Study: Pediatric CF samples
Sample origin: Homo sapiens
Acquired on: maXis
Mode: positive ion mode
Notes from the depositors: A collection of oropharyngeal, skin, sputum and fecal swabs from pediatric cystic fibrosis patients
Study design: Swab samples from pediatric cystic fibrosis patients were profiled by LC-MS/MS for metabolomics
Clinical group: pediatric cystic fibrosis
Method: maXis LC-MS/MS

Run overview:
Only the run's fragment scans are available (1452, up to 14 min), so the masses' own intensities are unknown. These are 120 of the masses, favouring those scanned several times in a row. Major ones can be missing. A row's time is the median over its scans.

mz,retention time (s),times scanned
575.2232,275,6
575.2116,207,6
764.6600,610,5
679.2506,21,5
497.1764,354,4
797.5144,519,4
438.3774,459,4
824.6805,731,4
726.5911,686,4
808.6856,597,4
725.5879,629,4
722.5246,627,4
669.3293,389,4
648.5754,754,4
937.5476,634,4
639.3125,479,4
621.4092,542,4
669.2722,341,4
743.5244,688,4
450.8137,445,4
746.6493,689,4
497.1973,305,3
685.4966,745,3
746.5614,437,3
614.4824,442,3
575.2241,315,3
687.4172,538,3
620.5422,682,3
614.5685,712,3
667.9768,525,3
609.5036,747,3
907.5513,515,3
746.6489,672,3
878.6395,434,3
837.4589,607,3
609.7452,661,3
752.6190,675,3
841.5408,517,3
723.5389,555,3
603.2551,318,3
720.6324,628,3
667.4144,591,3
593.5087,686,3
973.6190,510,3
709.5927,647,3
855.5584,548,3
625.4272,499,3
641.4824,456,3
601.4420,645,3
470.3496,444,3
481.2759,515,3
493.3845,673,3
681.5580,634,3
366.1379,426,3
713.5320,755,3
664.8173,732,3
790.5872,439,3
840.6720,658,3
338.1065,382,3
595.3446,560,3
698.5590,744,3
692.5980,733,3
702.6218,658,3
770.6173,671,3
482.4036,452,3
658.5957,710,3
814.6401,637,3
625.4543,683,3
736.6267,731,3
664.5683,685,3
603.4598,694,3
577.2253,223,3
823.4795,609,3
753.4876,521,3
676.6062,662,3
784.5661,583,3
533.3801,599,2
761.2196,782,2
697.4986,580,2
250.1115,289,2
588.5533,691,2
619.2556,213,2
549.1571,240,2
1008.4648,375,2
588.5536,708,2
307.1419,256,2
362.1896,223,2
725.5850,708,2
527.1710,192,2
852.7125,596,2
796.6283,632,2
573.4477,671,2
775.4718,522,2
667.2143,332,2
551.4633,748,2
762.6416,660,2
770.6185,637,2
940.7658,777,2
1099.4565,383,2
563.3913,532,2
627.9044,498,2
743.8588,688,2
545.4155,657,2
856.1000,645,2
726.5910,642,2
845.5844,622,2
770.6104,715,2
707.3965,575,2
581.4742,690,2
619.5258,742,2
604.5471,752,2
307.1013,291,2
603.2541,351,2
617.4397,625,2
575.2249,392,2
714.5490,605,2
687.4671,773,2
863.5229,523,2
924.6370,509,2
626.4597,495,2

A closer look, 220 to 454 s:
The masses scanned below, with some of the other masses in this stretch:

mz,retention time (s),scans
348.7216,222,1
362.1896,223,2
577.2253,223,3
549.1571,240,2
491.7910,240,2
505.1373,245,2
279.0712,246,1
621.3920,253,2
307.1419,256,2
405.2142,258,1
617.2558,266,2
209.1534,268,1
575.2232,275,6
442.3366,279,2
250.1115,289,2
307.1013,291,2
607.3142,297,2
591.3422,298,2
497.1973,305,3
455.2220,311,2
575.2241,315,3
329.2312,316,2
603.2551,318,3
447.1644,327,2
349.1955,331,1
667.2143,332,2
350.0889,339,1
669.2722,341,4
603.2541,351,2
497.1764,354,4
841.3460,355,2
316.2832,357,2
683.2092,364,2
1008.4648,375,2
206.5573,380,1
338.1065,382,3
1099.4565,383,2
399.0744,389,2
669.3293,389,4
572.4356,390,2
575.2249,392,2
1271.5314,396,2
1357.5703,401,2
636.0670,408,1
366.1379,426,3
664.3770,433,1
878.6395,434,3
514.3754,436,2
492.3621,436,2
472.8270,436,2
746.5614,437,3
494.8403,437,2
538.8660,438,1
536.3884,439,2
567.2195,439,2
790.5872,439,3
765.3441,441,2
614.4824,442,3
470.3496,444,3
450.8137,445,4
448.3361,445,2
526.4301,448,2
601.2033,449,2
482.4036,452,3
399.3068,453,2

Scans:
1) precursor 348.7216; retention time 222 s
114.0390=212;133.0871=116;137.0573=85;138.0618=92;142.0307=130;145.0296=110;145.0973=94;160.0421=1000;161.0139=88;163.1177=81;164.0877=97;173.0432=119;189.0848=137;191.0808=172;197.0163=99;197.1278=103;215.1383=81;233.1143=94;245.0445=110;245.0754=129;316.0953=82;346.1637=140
Formula: undetermined. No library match.

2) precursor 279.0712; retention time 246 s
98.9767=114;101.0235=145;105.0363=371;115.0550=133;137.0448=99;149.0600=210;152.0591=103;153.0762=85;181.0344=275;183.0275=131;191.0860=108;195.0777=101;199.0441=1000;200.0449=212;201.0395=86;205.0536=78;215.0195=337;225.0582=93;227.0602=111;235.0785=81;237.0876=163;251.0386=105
Small ions: 101.0235 C4H5O3+. Formula candidates: C11H19O4S2+, score 0.11. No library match.

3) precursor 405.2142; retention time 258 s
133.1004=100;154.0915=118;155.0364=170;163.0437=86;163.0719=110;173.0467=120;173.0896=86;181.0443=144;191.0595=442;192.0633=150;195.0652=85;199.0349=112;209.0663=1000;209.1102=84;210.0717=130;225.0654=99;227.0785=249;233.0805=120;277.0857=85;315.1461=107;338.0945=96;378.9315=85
Small ions: 133.1004 C10H13+. Formula: undetermined. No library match.

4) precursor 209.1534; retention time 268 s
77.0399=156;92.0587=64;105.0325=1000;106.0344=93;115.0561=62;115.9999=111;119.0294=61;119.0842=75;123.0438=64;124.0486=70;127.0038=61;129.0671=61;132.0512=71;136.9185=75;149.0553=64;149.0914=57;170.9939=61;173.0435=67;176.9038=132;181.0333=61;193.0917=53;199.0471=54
Best ion formula, uncertain: C13H21O2+. Confidence 0.62.
Structure candidates for C13H20O2 [M+H]+, most likely first:
- 4-heptylbenzene-1,2-diol, CCCCCCCc1ccc(O)c(O)c1, p=15%
- 2-tert-butylperoxypropan-2-ylbenzene, CC(C)(C)OOC(C)(C)c1ccccc1, p=7%
- other, p=78%
Fragment ions:
- 123.0438 = C7H7O2+ (loss of C6H14)
- 119.0842 = C9H11+ (loss of C4H10O2)
- 105.0325 = C7H5O+

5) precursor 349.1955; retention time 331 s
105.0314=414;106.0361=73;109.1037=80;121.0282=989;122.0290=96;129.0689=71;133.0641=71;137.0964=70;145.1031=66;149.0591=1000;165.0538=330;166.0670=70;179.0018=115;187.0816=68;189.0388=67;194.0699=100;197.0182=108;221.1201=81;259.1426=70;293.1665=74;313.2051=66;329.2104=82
Small ions: 137.0964 C9H13O+, 129.0689 C10H9+. Formula: undetermined. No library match.

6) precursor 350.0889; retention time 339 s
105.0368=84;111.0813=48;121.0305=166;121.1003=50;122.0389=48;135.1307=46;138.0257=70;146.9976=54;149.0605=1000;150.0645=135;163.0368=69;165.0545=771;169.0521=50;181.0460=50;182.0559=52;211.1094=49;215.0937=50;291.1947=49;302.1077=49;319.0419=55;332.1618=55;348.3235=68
Best ion formula, uncertain: C16H17ClN3O4+. Confidence 0.54.
Fragment ions:
- 182.0559 = C7H8N3O3+ (loss of C9H9ClO)
- 169.0521 = C8H10ClN2+ (loss of C8H7NO4)
- 165.0545 = C9H9O3+ (loss of C7H8ClN3O)
- 121.1003 = C9H13+

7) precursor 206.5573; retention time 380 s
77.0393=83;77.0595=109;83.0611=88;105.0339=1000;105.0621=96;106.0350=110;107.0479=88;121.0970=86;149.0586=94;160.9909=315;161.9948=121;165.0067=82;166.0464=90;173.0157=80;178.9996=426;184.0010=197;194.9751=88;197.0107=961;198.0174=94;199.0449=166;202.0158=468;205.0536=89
Formula: undetermined. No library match.

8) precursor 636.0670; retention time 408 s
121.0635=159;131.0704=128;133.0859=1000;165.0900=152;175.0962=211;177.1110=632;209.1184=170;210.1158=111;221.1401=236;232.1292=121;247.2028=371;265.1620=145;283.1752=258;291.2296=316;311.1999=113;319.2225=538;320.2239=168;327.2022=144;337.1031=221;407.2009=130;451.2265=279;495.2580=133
Small ions: 133.0859 C6H13O3+, 131.0704 C6H11O3+. Formula: undetermined. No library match.

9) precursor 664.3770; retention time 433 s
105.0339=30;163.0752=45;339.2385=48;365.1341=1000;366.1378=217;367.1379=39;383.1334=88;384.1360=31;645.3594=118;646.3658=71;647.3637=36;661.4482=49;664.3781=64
Formula candidates: C30H60NNaO11P+, score 0.17. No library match.

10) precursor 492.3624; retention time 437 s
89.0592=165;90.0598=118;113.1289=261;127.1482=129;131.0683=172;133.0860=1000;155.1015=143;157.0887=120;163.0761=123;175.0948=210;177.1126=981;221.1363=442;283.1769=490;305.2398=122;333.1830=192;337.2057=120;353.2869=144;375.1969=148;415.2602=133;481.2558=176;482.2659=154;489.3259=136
Small ions: 133.0860 C6H13O3+, 127.1482 C9H19+, 89.0592 C4H9O2+. Formula: undetermined. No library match.

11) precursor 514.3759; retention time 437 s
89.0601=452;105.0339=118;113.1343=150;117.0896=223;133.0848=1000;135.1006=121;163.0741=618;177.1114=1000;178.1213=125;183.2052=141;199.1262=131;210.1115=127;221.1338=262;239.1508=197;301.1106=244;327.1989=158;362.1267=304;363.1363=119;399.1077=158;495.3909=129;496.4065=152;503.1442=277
Small ions: 135.1006 C6H15O3+, 89.0601 C4H9O2+. Formula: undetermined. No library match.

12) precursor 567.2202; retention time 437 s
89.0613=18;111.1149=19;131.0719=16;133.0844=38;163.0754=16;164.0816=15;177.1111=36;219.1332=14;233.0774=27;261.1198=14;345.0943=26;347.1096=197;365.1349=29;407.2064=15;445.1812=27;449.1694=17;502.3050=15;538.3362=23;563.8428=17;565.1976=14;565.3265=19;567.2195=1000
Best ion formula, uncertain: C29H36NaO10+. This scan alone may not settle the call. Confidence 0.79.
Fragment ions:
- 567.2195 = C29H36NaO10+ (precursor)
- 445.1812 = C22H30NaO8+ (loss of C7H6O2)
- 407.2064 = C22H31O7+ (loss of C7H5NaO3)
- 365.1349 = C20H22NaO5+
- 347.1096 = C16H20NaO7+
- 233.0774 = C11H14NaO4+
- 177.1111 = C8H17O4+
- 163.0754 = C10H11O2+

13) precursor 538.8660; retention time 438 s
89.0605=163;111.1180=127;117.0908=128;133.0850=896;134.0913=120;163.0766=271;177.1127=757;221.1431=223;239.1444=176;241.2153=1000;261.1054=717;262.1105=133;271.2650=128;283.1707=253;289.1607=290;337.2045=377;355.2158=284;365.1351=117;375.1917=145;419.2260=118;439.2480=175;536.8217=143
Small ions: 117.0908 C6H13O2+. Formula: undetermined. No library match.

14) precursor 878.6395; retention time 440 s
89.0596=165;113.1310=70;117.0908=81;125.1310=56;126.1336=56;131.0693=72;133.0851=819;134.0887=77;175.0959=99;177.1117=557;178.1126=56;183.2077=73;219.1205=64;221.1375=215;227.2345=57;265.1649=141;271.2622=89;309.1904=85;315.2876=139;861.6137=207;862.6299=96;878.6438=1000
Ion C43H92NO16+, likely [M+NH4]+ of C43H88O16; structure open. Confidence 0.70.
Structure candidates for C43H88O16 [M+NH4]+, most likely first:
- CCCCCCCCCCCCCOCCOCCOCCOCCOCCOCCOCCOCCOCCOCCOCCOCCOCCOCCOCCO, p=42%
- CC(C)CCCCCCCCCCOCCOCCOCCOCCOCCOCCOCCOCCOCCOCCOCCOCCOCCOCCOCCO, p=7%
- other, p=51%
Fragment ions:
- 878.6438 = C43H92NO16+ (precursor)
- 861.6137 = C43H89O16+ (loss of NH3)
- 315.2876 = C19H39O3+
- 309.1904 = C14H29O7+
- 271.2622 = C17H35O2+
- 265.1649 = C12H25O6+
- 221.1375 = C10H21O5+
- 177.1117 = C8H17O4+
- 175.0959 = C8H15O4+
- 133.0851 = C6H13O3+
- 131.0693 = C6H11O3+
- 117.0908 = C6H13O2+
- 89.0596 = C4H9O2+

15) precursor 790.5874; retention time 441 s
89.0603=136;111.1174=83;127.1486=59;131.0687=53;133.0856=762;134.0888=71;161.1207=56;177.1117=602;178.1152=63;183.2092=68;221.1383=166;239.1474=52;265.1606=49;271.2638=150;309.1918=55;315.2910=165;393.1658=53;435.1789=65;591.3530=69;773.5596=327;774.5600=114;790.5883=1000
Best ion formula, uncertain: C39H84NO14+. Confidence 0.67.
Fragment ions:
- 790.5883 = C39H84NO14+ (precursor)
- 773.5596 = C39H81O14+ (loss of NH3)
- 315.2910 = C22H37N+•
- 271.2638 = C17H35O2+
- 239.1474 = C10H23O6+
- 221.1383 = C10H21O5+
- 177.1117 = C8H17O4+
- 133.0856 = C6H13O3+
- 127.1486 = C9H19+
- 111.1174 = C8H15+
- 89.0603 = C4H9O2+

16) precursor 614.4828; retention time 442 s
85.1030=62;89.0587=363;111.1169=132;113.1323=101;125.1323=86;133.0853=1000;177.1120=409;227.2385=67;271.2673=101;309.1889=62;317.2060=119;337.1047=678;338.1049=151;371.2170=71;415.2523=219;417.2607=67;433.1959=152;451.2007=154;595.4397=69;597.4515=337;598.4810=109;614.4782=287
Best ion formula, uncertain: C31H68NO10+. Confidence 0.56.
Structure candidates for C31H64O10 [M+NH4]+, most likely first:
- CCCCCCCCCCCCCOCCOCCOCCOCCOCCOCCOCCOCCOCCO, p=33%
- CC(C)CCCCCCCCCCOCCOCCOCCOCCOCCOCCOCCOCCOCCO, p=4%
- other, p=63%
Fragment ions:
- 614.4782 = C31H68NO10+ (precursor)
- 415.2523 = C18H39O10+ (loss of C13H29N)
- 309.1889 = C14H29O7+
- 177.1120 = C8H17O4+
- 133.0853 = C6H13O3+
- 125.1323 = C9H17+
- 113.1323 = C8H17+
- 111.1169 = C8H15+
- 89.0587 = C4H9O2+

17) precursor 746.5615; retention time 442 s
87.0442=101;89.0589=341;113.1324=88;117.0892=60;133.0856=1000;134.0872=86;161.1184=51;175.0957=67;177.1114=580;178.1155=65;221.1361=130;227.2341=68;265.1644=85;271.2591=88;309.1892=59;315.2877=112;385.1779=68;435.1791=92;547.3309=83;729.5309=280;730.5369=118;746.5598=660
Best ion formula, uncertain: C37H80NO13+. Confidence 0.53.
Structure candidates for C37H76O13 [M+NH4]+, most likely first:
- CCCCCCCCCCCCCOCCOCCOCCOCCOCCOCCOCCOCCOCCOCCOCCOCCO, p=28%
- CC(C)CCCCCCCCCCOCCOCCOCCOCCOCCOCCOCCOCCOCCOCCOCCOCCO, p=4%
- CCCCCCC(CCCCC)COCCOCCOCCOCCOCCOCCOCCOCCOCCOCCOCCOCCO, p=3%
- other, p=65%
Fragment ions:
- 746.5598 = C37H80NO13+ (precursor)
- 729.5309 = C37H77O13+ (loss of NH3)
- 547.3309 = C24H51O13+ (loss of C13H29N)
- 315.2877 = C19H39O3+
- 309.1892 = C14H29O7+
- 265.1644 = C12H25O6+
- 177.1114 = C8H17O4+
- 175.0957 = C8H15O4+
- 133.0856 = C6H13O3+
- 113.1324 = C8H17+
- 89.0589 = C4H9O2+
- 87.0442 = C4H7O2+

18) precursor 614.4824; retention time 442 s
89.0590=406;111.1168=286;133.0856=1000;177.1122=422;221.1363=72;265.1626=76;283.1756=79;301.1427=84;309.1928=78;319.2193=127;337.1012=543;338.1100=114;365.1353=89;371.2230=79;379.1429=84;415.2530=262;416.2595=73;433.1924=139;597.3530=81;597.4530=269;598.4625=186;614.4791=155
Best ion formula, uncertain: C31H68NO10+. Confidence 0.56.
Structure candidates for C31H64O10 [M+NH4]+, most likely first:
- CCCCCCCCCCCCCOCCOCCOCCOCCOCCOCCOCCOCCOCCO, p=33%
- CC(C)CCCCCCCCCCOCCOCCOCCOCCOCCOCCOCCOCCOCCO, p=4%
- other, p=63%
Fragment ions:
- 614.4791 = C31H68NO10+ (precursor)
- 597.4530 = C31H65O10+ (loss of NH3)
- 415.2530 = C18H39O10+ (loss of C13H29N)
- 283.1756 = C12H27O7+
- 265.1626 = C12H25O6+
- 177.1122 = C8H17O4+
- 133.0856 = C6H13O3+
- 111.1168 = C8H15+
- 89.0590 = C4H9O2+

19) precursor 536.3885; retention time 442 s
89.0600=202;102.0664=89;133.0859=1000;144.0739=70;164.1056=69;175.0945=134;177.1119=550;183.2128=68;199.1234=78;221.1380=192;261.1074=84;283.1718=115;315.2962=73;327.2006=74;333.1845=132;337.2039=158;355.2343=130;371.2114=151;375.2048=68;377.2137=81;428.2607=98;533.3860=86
Small ions: 133.0859 C6H13O3+, 89.0600 C4H9O2+. Formula: undetermined. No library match.

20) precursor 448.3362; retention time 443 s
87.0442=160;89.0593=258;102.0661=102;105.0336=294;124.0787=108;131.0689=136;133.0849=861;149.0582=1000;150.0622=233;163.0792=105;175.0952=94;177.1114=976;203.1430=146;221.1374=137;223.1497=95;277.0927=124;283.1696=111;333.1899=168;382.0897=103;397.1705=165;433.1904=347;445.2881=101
Small ions: 89.0593 C4H9O2+, 87.0442 C4H7O2+. Formula: undetermined. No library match.

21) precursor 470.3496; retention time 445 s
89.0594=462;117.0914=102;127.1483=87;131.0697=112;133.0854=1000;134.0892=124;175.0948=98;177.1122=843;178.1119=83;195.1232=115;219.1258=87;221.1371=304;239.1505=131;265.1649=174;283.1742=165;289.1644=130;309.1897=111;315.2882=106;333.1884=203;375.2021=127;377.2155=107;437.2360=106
Small ions: 127.1483 C9H19+, 117.0914 C6H13O2+, 89.0594 C4H9O2+. Formula: undetermined. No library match.

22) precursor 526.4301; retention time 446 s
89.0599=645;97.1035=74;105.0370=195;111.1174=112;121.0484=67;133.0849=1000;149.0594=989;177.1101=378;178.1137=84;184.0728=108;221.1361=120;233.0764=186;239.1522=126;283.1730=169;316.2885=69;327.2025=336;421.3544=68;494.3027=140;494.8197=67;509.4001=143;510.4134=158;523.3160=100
Best ion formula, uncertain: C27H60NO8+. This scan alone may not settle the call. Confidence 0.86.
Structure candidates for C27H56O8 [M+NH4]+, most likely first:
- CCCCCCCCCCCCCOCCOCCOCCOCCOCCOCCOCCO, p=9%
- CC(C)CCCCCCCCCCOCCOCCOCCOCCOCCOCCOCCO, p=5%
- other, p=86%
Fragment ions:
- 283.1730 = C12H27O7+
- 239.1522 = C13H21NO3+•
- 149.0594 = C9H9O2+
- 121.0484 = C4H9O4+
- 111.1174 = C8H15+

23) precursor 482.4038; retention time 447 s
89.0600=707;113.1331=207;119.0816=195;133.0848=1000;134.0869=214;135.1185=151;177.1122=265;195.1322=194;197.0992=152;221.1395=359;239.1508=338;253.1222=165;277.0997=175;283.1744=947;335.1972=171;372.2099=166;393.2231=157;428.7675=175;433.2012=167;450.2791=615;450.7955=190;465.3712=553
Ion formula C25H56NO7+; adduct and structure open. This scan alone may not settle the call.

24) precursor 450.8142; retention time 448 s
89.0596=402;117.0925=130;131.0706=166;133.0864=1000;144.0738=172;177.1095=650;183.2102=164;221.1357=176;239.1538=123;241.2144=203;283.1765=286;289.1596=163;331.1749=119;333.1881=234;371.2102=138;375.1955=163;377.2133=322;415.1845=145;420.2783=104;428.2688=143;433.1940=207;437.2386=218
Small ions: 133.0864 C6H13O3+, 131.0706 C6H11O3+, 89.0596 C4H9O2+. Formula: undetermined. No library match.

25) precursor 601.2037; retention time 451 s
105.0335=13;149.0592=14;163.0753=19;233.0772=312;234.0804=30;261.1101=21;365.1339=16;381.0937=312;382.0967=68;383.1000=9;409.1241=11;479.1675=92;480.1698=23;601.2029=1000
Best ion formula, uncertain: C32H34NaO10+. This scan alone may not settle the call. Confidence 0.68.
Fragment ions:
- 601.2029 = C32H34NaO10+ (precursor)
- 381.0937 = C19H18NaO7+
- 365.1339 = C20H22NaO5+
- 233.0772 = C11H14NaO4+
- 163.0753 = C10H11O2+
- 149.0592 = C9H9O2+
- 105.0335 = C7H5O+

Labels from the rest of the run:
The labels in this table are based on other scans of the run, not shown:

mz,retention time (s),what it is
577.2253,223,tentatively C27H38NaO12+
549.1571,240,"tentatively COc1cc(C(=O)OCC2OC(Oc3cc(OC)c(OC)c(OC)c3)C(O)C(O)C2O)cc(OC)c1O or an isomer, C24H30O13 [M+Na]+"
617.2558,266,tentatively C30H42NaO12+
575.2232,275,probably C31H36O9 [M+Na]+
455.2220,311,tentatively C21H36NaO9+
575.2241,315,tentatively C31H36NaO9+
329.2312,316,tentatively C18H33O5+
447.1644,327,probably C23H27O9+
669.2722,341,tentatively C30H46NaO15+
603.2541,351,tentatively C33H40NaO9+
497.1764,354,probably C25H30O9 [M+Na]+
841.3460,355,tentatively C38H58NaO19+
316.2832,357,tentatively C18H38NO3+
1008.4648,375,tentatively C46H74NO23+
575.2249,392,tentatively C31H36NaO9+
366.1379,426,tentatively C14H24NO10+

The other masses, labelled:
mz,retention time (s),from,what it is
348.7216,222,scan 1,no label
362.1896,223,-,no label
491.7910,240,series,"probably an ethoxylated polymer, one of a series 44.026 Da apart in neutral mass"
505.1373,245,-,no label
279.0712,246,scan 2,no label
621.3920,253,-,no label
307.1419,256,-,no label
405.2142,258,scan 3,no label
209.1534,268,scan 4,tentatively C13H21O2+
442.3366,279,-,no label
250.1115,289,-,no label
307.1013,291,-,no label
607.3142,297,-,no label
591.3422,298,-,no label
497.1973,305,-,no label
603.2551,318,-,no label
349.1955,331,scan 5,no label
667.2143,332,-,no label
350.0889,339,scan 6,tentatively C16H17ClN3O4+
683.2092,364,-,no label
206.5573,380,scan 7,no label
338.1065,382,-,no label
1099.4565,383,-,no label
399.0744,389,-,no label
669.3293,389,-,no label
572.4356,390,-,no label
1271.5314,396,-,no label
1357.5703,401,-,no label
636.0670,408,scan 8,no label
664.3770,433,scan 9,no label
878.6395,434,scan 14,probably C43H88O16 [M+NH4]+
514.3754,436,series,"probably an ethoxylated polymer, one of a series 44.026 Da apart in neutral mass"
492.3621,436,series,"probably an ethoxylated polymer, one of a series 44.026 Da apart in neutral mass"
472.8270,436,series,"probably an ethoxylated polymer, one of a series 44.026 Da apart in neutral mass"
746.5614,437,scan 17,tentatively C37H80NO13+
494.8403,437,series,"probably an ethoxylated polymer, one of a series 44.026 Da apart in neutral mass"
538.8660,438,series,"probably an ethoxylated polymer, one of a series 44.026 Da apart in neutral mass"
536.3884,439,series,"probably an ethoxylated polymer, one of a series 44.026 Da apart in neutral mass"
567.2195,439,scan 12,tentatively C29H36NaO10+
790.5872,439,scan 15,tentatively C39H84NO14+
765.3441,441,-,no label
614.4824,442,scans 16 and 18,tentatively C31H68NO10+
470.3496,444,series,"probably an ethoxylated polymer, one of a series 44.026 Da apart in neutral mass"
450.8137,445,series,"probably an ethoxylated polymer, one of a series 44.026 Da apart in neutral mass"
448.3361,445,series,"probably an ethoxylated polymer, one of a series 44.026 Da apart in neutral mass"
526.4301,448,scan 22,tentatively C27H60NO8+
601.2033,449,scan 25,tentatively C32H34NaO10+
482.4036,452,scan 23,probably C25H56NO7+
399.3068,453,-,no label